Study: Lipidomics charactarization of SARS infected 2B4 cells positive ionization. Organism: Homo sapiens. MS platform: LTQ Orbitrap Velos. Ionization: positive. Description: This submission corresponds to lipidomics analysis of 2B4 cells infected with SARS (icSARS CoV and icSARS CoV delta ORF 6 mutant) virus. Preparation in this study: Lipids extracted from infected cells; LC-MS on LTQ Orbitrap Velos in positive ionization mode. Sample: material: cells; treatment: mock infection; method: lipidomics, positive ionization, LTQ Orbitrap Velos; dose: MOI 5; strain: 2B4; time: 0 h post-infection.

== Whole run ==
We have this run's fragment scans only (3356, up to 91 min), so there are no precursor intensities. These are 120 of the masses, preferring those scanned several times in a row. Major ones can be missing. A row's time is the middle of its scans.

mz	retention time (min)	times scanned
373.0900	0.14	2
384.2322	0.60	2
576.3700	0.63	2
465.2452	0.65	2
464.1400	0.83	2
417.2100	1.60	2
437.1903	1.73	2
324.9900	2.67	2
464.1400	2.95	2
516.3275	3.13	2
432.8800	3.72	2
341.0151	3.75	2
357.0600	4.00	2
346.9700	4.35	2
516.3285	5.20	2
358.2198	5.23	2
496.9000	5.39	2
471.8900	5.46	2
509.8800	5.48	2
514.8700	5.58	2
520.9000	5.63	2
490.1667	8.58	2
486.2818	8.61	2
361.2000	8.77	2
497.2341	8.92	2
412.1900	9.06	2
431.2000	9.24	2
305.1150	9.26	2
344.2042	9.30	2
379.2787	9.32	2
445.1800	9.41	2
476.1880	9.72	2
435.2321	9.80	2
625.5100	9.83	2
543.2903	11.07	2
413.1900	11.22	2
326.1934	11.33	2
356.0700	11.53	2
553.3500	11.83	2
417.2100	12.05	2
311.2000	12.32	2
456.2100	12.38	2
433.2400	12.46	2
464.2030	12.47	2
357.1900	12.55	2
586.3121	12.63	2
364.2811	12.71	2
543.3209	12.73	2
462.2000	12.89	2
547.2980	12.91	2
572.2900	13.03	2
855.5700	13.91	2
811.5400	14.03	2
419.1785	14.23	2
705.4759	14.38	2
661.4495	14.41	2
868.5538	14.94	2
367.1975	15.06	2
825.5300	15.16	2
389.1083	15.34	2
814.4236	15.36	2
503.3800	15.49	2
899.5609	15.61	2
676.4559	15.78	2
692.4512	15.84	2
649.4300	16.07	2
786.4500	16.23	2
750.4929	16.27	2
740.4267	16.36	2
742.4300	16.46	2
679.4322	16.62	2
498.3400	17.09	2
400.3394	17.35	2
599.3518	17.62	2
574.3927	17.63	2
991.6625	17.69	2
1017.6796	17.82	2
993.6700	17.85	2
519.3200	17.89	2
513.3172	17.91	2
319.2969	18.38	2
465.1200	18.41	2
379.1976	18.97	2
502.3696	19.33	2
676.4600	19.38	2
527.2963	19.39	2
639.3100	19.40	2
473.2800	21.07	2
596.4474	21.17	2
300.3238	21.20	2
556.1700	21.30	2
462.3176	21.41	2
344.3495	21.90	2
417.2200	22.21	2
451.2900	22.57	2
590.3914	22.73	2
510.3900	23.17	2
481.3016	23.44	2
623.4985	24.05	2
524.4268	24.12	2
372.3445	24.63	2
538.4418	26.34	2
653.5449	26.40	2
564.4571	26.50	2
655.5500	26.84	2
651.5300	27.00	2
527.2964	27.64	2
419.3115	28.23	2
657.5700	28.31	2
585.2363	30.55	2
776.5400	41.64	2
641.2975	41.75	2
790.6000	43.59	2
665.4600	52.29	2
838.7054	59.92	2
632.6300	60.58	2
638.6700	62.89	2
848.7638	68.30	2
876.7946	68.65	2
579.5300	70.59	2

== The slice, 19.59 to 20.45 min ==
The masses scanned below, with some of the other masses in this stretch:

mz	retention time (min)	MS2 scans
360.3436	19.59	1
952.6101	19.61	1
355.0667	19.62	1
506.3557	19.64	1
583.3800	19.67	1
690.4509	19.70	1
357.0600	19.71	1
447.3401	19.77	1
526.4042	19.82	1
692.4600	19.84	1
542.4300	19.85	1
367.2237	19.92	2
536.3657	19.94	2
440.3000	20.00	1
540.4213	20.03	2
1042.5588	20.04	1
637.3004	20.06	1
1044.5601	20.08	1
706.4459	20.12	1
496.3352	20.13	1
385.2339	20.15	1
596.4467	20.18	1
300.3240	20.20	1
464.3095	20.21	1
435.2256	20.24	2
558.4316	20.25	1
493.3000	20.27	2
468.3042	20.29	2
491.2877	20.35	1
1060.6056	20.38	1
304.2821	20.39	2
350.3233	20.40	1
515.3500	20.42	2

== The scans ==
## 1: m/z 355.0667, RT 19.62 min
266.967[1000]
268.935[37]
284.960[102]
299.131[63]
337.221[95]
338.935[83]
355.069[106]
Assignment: Reads as inorganic or metal-containing ion. Confidence 0.80.

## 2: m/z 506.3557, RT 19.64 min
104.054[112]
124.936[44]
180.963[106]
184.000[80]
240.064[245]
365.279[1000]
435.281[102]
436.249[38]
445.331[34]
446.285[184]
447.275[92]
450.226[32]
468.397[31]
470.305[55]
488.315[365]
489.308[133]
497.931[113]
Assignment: Composition C26H53NO6P+; not identified further. This scan alone may not settle the call.

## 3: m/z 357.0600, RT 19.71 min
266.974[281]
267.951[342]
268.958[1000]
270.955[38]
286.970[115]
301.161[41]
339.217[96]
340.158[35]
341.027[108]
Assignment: Reads as inorganic or metal-containing ion. This scan alone may not settle the call. Confidence 0.72.

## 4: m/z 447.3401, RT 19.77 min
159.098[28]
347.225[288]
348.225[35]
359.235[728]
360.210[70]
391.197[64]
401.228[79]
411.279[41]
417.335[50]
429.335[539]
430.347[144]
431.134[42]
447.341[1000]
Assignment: Tentative composition C26H48NaO4+. This scan alone may not settle the call.

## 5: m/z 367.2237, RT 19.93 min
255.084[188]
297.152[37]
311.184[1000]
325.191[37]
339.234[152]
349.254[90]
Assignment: Tentative composition C24H31O3+. This ion alone may not settle the call. Much of the strong signal is not assigned to this ion.

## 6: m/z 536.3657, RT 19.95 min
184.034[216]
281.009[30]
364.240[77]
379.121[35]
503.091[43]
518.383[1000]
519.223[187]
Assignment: Composition C27H55NO7P+; not identified further. This scan alone may not settle the call. Much of the strong signal is not assigned to this ion.

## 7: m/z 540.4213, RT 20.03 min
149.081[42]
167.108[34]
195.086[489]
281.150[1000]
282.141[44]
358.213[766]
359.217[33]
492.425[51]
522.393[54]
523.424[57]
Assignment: Tentative composition C31H58NO6+. This scan alone may not settle the call.

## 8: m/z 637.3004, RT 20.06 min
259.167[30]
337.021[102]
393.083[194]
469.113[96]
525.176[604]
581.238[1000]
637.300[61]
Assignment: Tentatively CC(C)(C)c1ccc(OP2(=O)OCC3(CO2)COP(=O)(Oc2ccc(C(C)(C)C)cc2C(C)(C)C)OC3)c(C(C)(C)C)c1 (C33H50O8P2, [M+H]+). This scan alone may not settle the call. Confidence 0.60.
Peak formulas, by exact mass: 337.021 = C11H15O8P2+; 393.083 = C15H23O8P2+; 469.113 = C21H27O8P2+; 525.176 = C25H35O8P2+; 581.238 = C29H43O8P2+ (loss of C4H8); 637.300 = C33H51O8P2+ (precursor)
Ranked candidates for C33H50O8P2 [M+H]+: CC(C)(C)c1ccc(OP2(=O)OCC3(CO2)COP(=O)(Oc2ccc(C(C)(C)C)cc2C(C)(C)C)OC3)c(C(C)(C)C)c1: 0.60; not listed: 0.40

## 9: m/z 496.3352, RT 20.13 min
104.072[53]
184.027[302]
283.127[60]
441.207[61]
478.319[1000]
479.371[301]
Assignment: Composition C24H51NO7P+; not identified further. This scan alone may not settle the call.

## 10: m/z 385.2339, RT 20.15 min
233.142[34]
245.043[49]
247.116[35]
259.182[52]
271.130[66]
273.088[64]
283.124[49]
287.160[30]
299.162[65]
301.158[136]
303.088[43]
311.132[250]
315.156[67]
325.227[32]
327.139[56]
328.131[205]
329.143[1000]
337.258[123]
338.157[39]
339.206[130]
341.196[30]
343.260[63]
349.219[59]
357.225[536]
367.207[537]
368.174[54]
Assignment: Tentative composition C24H33O4+. This scan alone may not settle the call. Much of the strong signal is not assigned to this ion.

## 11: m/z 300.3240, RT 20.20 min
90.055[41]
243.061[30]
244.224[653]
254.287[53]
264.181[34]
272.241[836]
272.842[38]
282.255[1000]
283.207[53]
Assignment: Tentative composition C19H42NO+. This scan alone may not settle the call.

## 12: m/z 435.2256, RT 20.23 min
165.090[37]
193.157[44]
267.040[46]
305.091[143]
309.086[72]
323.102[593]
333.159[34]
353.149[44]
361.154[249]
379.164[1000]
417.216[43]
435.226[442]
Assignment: Mass differences fit C4H8 to 379.164. Tentative formulas, best first: C24H36O5P+ 0.47.

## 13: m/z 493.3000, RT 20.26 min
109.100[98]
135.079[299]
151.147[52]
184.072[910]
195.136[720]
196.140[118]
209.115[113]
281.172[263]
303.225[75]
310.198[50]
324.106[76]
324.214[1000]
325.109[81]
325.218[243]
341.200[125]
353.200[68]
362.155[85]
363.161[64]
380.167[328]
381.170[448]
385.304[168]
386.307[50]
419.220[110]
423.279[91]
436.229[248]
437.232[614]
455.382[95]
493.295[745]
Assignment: By mass alone: 151.147 C11H19+, 135.079 C9H11O+, 109.100 C8H13+.

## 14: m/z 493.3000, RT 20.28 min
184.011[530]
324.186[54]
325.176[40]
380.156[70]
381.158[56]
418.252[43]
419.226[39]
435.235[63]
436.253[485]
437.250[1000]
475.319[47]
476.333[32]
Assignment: Tentative formulas, best first: C23H46N2O7P+ 0.19.

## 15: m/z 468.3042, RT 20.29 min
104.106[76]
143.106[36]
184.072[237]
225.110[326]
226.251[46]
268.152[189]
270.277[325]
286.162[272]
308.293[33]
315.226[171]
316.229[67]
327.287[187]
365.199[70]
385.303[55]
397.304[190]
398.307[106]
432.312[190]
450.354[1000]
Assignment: Tentative composition C22H47NO7P+.

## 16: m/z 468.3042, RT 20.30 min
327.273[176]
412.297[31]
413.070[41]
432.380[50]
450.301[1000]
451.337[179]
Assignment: Tentative composition C22H47NO7P+. This scan alone may not settle the call.

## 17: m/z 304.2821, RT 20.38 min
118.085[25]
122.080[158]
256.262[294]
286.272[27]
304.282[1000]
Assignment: [M+H]+ of C17H37NO3; a weak lead is N,N-bis(2-hydroxyethyl)tridecan-1-amine oxide, CCCCCCCCCCCCC[N+]([O-])(CCO)CCO or something close to it. Confidence 0.52. Class: Organonitrogen compounds.
Peak formulas, by exact mass: 118.085 = C5H12NO2+; 122.080 = C4H12NO3+; 256.262 = C16H34NO+ (loss of CH4O2); 286.272 = C17H36NO2+ (loss of H2O); 304.282 = C17H38NO3+ (precursor)
Ranked candidates for C17H37NO3 [M+H]+: N,N-bis(2-hydroxyethyl)tridecan-1-amine oxide, CCCCCCCCCCCCC[N+]([O-])(CCO)CCO: 0.39; not listed: 0.61

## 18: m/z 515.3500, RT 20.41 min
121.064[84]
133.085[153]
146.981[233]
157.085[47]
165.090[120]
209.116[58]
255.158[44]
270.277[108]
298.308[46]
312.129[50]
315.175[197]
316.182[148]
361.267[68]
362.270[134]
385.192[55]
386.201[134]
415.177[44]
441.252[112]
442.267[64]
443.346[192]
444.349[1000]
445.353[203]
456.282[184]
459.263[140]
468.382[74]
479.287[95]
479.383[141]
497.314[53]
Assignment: By mass alone: 133.085 C6H13O3+, 121.064 C8H9O+.

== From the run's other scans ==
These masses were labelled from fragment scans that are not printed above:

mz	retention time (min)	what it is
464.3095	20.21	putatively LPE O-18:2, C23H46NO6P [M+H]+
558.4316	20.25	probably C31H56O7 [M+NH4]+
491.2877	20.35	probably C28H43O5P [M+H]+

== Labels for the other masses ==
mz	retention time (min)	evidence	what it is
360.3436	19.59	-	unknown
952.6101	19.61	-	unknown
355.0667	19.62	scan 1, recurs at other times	probably an inorganic or metal-containing ion (perhaps background, or a peak's tail)
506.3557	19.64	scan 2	probably C26H53NO6P+
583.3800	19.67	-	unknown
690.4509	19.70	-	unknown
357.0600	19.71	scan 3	probably an inorganic or metal-containing ion
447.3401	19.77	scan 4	tentatively C26H48NaO4+
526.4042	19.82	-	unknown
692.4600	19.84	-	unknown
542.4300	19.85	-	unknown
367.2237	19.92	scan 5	tentatively C24H31O3+ (the spectrum may be mixed)
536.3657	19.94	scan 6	probably C27H55NO7P+ (the spectrum may be mixed)
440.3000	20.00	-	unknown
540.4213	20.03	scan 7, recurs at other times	tentatively C31H58NO6+ (perhaps background, or a peak's tail)
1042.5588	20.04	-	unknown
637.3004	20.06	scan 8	tentatively CC(C)(C)c1ccc(OP2(=O)OCC3(CO2)COP(=O)(Oc2ccc(C(C)(C)C)cc2C(C)(C)C)OC3)c(C(C)(C)C)c1, C33H50O8P2 [M+H]+, usually a lab contaminant
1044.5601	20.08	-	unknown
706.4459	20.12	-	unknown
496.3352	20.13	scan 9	probably C24H51NO7P+
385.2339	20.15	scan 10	tentatively C24H33O4+ (the spectrum may be mixed)
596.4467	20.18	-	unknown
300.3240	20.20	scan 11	tentatively C19H42NO+
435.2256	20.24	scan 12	unknown
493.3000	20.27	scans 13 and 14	unknown
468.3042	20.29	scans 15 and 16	tentatively C22H47NO7P+
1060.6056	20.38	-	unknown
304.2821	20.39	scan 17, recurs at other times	tentatively N,N-bis(2-hydroxyethyl)tridecan-1-amine oxide or an isomer, C17H37NO3 [M+H]+, usually a lab contaminant (perhaps background, or a peak's tail)
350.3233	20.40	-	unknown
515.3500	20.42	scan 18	unknown